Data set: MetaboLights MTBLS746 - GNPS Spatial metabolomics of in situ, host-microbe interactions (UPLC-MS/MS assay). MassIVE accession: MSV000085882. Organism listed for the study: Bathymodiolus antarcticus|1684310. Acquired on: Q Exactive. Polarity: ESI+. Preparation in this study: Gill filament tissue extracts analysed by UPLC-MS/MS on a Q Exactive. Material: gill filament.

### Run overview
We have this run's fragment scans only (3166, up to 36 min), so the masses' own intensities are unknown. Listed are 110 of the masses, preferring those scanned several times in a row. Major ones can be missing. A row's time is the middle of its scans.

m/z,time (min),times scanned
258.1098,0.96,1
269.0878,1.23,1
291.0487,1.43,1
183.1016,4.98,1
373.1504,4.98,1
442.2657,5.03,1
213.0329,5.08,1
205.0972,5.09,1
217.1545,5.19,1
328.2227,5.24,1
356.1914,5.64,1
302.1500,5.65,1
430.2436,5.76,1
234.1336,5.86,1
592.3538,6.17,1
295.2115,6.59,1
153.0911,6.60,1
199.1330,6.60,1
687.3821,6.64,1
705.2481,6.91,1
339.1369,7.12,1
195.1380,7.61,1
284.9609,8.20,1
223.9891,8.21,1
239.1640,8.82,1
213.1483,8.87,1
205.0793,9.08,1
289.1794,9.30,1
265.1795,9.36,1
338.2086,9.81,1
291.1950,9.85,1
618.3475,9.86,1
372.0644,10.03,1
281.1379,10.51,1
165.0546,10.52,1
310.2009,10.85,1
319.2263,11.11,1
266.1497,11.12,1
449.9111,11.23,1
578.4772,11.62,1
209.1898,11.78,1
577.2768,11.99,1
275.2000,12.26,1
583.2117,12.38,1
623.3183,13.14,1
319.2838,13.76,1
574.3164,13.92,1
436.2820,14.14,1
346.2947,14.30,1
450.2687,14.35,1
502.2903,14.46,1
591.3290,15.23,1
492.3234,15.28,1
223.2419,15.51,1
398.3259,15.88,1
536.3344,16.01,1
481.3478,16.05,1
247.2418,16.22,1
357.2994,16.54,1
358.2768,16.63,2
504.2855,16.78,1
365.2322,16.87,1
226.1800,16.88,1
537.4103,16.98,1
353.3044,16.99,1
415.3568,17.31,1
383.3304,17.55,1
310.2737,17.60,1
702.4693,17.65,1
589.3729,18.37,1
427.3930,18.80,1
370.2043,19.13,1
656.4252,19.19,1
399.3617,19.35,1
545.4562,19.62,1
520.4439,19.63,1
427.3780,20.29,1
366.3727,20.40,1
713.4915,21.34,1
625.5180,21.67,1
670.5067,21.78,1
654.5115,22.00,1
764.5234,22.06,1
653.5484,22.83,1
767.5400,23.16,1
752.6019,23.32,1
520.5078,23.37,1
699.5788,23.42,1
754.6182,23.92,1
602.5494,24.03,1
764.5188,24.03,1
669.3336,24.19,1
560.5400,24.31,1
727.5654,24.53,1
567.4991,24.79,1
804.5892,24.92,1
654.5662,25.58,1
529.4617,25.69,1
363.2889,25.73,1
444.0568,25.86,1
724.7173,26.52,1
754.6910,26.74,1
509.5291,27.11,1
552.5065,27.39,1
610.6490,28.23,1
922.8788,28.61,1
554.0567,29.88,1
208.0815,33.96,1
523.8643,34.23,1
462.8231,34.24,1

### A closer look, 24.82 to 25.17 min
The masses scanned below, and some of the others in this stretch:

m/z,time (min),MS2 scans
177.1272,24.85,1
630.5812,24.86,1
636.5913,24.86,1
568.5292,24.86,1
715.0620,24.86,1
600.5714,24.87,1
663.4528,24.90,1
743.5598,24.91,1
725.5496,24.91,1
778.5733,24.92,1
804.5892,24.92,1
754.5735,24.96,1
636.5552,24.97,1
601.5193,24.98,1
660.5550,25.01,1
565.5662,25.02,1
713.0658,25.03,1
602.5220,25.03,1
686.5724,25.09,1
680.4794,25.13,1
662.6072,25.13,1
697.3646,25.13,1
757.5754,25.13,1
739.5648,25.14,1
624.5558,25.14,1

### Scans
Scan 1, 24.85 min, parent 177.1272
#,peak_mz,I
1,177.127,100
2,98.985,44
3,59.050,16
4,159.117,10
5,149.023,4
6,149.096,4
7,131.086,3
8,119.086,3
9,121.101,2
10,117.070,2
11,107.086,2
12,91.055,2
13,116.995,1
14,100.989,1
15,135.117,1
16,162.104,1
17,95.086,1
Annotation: Composition C12H17O+; not identified further.

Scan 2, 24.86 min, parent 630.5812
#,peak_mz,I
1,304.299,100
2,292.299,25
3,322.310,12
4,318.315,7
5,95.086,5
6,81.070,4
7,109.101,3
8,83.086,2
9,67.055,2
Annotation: Composition C41H76NO3+; not identified further.

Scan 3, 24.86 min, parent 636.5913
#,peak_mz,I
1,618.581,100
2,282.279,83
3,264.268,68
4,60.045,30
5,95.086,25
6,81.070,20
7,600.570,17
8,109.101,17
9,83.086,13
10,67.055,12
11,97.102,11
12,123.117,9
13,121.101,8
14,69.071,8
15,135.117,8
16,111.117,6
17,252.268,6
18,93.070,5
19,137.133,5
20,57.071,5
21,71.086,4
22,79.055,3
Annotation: Composition C40H78NO4+; not identified further.
Peak formulas, by exact mass: 57.071 = C4H9+; 60.045 = C2H6NO+; 67.055 = C5H7+; 69.071 = C5H9+; 71.086 = C5H11+; 81.070 = C6H9+; 83.086 = C6H11+; 93.070 = C7H9+; 95.086 = C7H11+; 97.102 = C7H13+; 109.101 = C8H13+; 111.117 = C8H15+; 121.101 = C9H13+; 123.117 = C9H15+; 135.117 = C10H15+; 137.133 = C10H17+; 252.268 = C17H34N+; 264.268 = C18H34N+; 282.279 = C18H36NO+

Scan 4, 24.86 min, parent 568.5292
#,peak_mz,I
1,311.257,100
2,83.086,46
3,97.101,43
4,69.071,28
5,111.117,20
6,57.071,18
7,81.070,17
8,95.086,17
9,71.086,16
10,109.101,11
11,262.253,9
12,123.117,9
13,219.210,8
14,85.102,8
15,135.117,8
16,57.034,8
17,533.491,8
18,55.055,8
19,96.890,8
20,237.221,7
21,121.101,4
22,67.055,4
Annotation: Composition C35H70NO4+; not identified further.
Peak formulas, by exact mass: 55.055 = C4H7+; 57.034 = C3H5O+; 57.071 = C4H9+; 67.055 = C5H7+; 69.071 = C5H9+; 71.086 = C5H11+; 81.070 = C6H9+; 83.086 = C6H11+; 85.102 = C6H13+; 95.086 = C7H11+; 97.101 = C7H13+; 109.101 = C8H13+; 111.117 = C8H15+; 121.101 = C9H13+; 123.117 = C9H15+; 135.117 = C10H15+; 219.210 = C16H27+; 237.221 = C16H29O+; 262.253 = C18H32N+

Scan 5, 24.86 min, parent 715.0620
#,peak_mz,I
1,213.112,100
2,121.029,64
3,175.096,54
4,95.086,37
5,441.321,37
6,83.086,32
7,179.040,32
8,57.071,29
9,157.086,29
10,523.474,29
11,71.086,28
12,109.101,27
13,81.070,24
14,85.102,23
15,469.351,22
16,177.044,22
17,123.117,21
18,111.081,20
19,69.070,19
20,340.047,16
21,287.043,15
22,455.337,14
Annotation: Fragments with one fitting formula: 157.086 C8H13O3+, 123.117 C9H15+, 111.081 C7H11O+, 109.101 C8H13+, 95.086 C7H11+, 85.102 C6H13+, 83.086 C6H11+, 81.070 C6H9+, 71.086 C5H11+, 69.070 C5H9+. Formula: undetermined. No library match.

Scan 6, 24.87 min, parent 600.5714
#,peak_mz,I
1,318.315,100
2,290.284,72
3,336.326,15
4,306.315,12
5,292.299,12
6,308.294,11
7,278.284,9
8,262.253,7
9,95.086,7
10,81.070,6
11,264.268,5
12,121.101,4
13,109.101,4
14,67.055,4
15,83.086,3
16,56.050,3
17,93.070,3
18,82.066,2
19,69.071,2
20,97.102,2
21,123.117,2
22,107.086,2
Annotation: Composition C40H74NO2+; not identified further.

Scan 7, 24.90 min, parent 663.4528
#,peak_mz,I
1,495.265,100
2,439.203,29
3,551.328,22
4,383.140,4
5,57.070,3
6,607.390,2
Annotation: [M+H]+ of C42H63O4P, probably Tris(2,4-di-tert-butylphenyl)phosphate, CC(C)(C)c1ccc(OP(=O)(Oc2ccc(C(C)(C)C)cc2C(C)(C)C)Oc2ccc(C(C)(C)C)cc2C(C)(C)C)c(C(C)(C)C)c1.

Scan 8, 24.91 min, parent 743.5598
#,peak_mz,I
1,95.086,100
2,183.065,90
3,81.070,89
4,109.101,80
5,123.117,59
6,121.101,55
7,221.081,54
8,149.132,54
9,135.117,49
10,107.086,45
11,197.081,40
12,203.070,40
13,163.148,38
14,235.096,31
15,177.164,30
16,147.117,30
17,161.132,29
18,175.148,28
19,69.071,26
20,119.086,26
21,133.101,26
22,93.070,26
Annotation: Ranked ion formulas (unconfirmed): C49H75O5+ 0.63; C42H80O8P+ 0.12. Top candidate: [M+H]+ of C49H74O5. If C49H75O5+: assigned ions: 235.096 C13H15O4+, 221.081 C12H13O4+, 203.070 C12H11O3+, 197.081 C10H13O4+, 183.065 C9H11O4+, 177.164 C13H21+, 175.148 C13H19+, 163.148 C12H19+, 161.132 C12H17+, 149.132 C11H17+, 147.117 C11H15+, 135.117 C10H15+, 133.101 C10H13+, 123.117 C9H15+, 121.101 C9H13+, 119.086 C9H11+, 109.101 C8H13+, 107.086 C8H11+, 95.086 C7H11+, 93.070 C7H9+, 81.070 C6H9+, 69.071 C5H9+. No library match.

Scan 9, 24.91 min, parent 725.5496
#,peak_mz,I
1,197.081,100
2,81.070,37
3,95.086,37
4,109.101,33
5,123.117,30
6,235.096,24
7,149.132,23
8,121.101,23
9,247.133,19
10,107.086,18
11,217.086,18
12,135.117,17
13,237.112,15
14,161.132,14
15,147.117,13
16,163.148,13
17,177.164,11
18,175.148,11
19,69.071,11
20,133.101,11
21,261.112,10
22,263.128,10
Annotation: Fragments with one fitting formula: 163.148 C12H19+, 161.132 C12H17+, 149.132 C11H17+, 147.117 C11H15+, 135.117 C10H15+, 133.101 C10H13+, 123.117 C9H15+, 121.101 C9H13+, 109.101 C8H13+, 107.086 C8H11+, 95.086 C7H11+, 81.070 C6H9+. Formula: undetermined. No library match.

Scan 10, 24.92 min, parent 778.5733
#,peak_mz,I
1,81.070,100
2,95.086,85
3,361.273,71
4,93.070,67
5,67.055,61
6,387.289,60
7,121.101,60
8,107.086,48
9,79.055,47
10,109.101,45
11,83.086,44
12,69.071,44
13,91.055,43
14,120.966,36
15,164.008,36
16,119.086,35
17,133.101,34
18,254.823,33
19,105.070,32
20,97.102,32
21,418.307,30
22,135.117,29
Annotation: Best ion formula, uncertain: C45H81NO7P+. A better scan would help confirm this.
Peak formulas, by exact mass: 67.055 = C5H7+; 69.071 = C5H9+; 79.055 = C6H7+; 81.070 = C6H9+; 83.086 = C6H11+; 91.055 = C7H7+; 93.070 = C7H9+; 95.086 = C7H11+; 97.102 = C7H13+; 105.070 = C8H9+; 107.086 = C8H11+; 109.101 = C8H13+; 119.086 = C9H11+; 121.101 = C9H13+; 133.101 = C10H13+; 135.117 = C10H15+; 418.307 = C26H42O4+•

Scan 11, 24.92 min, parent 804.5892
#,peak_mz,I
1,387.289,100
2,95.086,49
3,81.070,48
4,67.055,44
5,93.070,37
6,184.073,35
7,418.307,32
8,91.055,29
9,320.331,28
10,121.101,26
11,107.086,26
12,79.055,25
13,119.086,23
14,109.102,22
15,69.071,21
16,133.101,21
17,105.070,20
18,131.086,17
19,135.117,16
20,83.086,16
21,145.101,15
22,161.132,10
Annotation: Composition C47H83NO7P+; not identified further.
Peak formulas, by exact mass: 67.055 = C5H7+; 69.071 = C5H9+; 79.055 = C6H7+; 81.070 = C6H9+; 83.086 = C6H11+; 91.055 = C7H7+; 93.070 = C7H9+; 95.086 = C7H11+; 105.070 = C8H9+; 107.086 = C8H11+; 109.102 = C8H13+; 119.086 = C9H11+; 121.101 = C9H13+; 131.086 = C10H11+; 133.101 = C10H13+; 135.117 = C10H15+; 145.101 = C11H13+; 161.132 = C12H17+; 184.073 = C5H15NO4P+; 418.307 = C26H42O4+•

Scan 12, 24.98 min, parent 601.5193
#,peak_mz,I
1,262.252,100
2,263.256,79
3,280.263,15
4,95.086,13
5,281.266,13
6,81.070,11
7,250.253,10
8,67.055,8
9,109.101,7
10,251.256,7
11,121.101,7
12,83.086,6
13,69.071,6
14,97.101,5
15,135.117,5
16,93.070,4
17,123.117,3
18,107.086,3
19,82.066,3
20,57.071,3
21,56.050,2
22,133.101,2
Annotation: Best ion formula, uncertain: C39H69O4+. A better scan would help confirm this. Some main peaks are unassigned, so the spectrum may be mixed.

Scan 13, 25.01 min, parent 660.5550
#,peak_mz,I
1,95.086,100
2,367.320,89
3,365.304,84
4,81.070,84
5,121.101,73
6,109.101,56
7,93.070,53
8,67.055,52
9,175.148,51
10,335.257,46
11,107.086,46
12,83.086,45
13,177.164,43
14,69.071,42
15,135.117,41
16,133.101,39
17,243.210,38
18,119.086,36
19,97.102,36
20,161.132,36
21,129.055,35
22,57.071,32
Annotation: Best ion formula, uncertain: C41H74NO5+.
Peak formulas, by exact mass: 57.071 = C4H9+; 67.055 = C5H7+; 69.071 = C5H9+; 81.070 = C6H9+; 83.086 = C6H11+; 93.070 = C7H9+; 95.086 = C7H11+; 97.102 = C7H13+; 107.086 = C8H11+; 109.101 = C8H13+; 119.086 = C9H11+; 121.101 = C9H13+; 129.055 = C6H9O3+; 133.101 = C10H13+; 135.117 = C10H15+; 161.132 = C12H17+; 175.148 = C13H19+; 177.164 = C13H21+; 243.210 = C18H27+

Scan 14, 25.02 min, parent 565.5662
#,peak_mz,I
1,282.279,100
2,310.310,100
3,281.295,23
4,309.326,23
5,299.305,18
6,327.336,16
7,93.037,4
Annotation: Composition C36H73N2O2+; not identified further.

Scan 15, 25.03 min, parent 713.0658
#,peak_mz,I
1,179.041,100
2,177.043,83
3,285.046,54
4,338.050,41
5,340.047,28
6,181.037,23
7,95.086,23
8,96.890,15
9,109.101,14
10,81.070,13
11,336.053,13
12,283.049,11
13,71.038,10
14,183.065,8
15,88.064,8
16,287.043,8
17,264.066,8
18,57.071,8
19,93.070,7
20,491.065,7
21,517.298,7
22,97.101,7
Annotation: Fragments with one fitting formula: 109.101 C8H13+, 97.101 C7H13+, 95.086 C7H11+, 93.070 C7H9+, 81.070 C6H9+. Formula: undetermined. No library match.

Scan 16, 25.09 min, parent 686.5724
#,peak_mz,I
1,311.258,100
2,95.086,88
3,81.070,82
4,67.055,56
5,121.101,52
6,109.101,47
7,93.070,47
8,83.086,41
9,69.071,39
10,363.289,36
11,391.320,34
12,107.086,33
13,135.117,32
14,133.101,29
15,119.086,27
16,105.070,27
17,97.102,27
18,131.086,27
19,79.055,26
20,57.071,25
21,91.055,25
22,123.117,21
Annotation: Best ion formula, uncertain: C43H76NO5+. A better scan would help confirm this.
Peak formulas, by exact mass: 57.071 = C4H9+; 67.055 = C5H7+; 69.071 = C5H9+; 79.055 = C6H7+; 81.070 = C6H9+; 83.086 = C6H11+; 91.055 = C7H7+; 93.070 = C7H9+; 95.086 = C7H11+; 97.102 = C7H13+; 105.070 = C8H9+; 107.086 = C8H11+; 109.101 = C8H13+; 119.086 = C9H11+; 121.101 = C9H13+; 123.117 = C9H15+; 131.086 = C10H11+; 133.101 = C10H13+; 135.117 = C10H15+

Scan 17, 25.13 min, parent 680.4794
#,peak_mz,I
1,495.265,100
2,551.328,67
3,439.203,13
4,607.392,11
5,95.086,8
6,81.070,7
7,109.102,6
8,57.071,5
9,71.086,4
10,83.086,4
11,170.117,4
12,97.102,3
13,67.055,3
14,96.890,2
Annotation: Best ion formula, uncertain: C42H67NO4P+. Another ion of the same compound would help confirm this.

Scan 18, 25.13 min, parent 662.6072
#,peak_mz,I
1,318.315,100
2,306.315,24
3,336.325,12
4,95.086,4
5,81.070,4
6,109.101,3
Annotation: Composition C42H80NO4+; not identified further.

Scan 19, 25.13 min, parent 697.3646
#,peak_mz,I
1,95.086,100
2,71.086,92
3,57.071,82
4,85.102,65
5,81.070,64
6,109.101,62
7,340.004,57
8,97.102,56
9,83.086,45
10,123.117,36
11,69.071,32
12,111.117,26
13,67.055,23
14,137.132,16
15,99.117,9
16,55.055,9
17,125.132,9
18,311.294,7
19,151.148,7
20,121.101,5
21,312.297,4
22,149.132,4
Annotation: Fragments with one fitting formula: 137.132 C10H17+, 125.132 C9H17+, 123.117 C9H15+, 111.117 C8H15+, 109.101 C8H13+, 99.117 C7H15+, 97.102 C7H13+, 95.086 C7H11+, 85.102 C6H13+, 83.086 C6H11+, 81.070 C6H9+, 71.086 C5H11+. Formula: undetermined. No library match.

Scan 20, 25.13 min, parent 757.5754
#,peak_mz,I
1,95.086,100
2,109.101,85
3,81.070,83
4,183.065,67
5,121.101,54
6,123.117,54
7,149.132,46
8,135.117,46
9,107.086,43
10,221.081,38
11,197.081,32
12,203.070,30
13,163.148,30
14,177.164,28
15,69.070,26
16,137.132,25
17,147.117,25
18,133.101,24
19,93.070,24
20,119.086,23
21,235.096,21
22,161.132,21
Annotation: Fragments with one fitting formula: 149.132 C11H17+, 137.132 C10H17+, 135.117 C10H15+, 133.101 C10H13+, 123.117 C9H15+, 121.101 C9H13+, 119.086 C9H11+, 109.101 C8H13+, 107.086 C8H11+, 95.086 C7H11+, 93.070 C7H9+, 81.070 C6H9+, 69.070 C5H9+. Formula: undetermined. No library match.

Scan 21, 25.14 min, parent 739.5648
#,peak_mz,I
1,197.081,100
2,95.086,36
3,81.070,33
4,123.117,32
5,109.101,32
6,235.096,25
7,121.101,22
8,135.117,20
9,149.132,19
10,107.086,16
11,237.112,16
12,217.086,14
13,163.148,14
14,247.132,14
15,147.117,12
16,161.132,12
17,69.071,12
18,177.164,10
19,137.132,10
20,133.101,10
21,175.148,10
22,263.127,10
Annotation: Fragments with one fitting formula: 161.132 C12H17+, 149.132 C11H17+, 147.117 C11H15+, 137.132 C10H17+, 135.117 C10H15+, 133.101 C10H13+, 123.117 C9H15+, 121.101 C9H13+, 109.101 C8H13+, 107.086 C8H11+, 95.086 C7H11+, 81.070 C6H9+, 69.071 C5H9+. Formula: undetermined. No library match.

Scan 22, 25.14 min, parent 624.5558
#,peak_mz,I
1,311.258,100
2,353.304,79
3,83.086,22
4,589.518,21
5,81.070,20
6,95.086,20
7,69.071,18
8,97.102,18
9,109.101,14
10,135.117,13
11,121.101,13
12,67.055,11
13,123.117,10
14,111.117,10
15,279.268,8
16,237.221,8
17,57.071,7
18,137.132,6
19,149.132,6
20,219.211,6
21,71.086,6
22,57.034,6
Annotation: The fragments point to diacylglycerol: DG 16:1_19:1, C38H70O5, [M+NH4]+.
Peak formulas, by exact mass: 57.034 = C3H5O+; 57.071 = C4H9+; 67.055 = C5H7+; 69.071 = C5H9+; 71.086 = C5H11+; 81.070 = C6H9+; 83.086 = C6H11+; 95.086 = C7H11+; 97.102 = C7H13+; 109.101 = C8H13+; 111.117 = C8H15+; 121.101 = C9H13+; 123.117 = C9H15+; 135.117 = C10H15+; 137.132 = C10H17+; 149.132 = C11H17+; 219.211 = C16H27+; 237.221 = C16H29O+; 279.268 = C19H35O+

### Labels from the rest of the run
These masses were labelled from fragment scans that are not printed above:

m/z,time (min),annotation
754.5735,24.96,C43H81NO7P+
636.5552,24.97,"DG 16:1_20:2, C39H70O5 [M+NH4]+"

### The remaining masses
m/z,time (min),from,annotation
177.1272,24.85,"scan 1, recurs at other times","probably C12H17O+ (perhaps background, or a peak's tail)"
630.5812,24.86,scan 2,probably C41H76NO3+
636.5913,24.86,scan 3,C40H78NO4+
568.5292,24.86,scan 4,C35H70NO4+
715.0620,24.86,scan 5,unknown
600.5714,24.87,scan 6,probably C40H74NO2+
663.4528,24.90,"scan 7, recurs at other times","likely Tris(2,4-di-tert-butylphenyl)phosphate, C42H63O4P [M+H]+, usually a lab contaminant (perhaps background, or a peak's tail)"
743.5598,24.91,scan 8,unknown
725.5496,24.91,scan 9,unknown
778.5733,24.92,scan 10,tentatively C45H81NO7P+
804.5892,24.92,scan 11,C47H83NO7P+
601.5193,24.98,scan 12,tentatively C39H69O4+ (the spectrum may be mixed)
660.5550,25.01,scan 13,tentatively C41H74NO5+
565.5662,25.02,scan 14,probably C36H73N2O2+
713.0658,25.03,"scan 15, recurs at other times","unknown (perhaps background, or a peak's tail)"
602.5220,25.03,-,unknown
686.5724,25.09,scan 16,tentatively C43H76NO5+
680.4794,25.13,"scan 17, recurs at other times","tentatively C42H67NO4P+ (perhaps background, or a peak's tail)"
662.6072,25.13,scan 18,probably C42H80NO4+
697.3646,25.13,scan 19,unknown
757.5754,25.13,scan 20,unknown
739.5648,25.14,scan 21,unknown
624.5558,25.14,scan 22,"DG 16:1_19:1, C38H70O5 [M+NH4]+"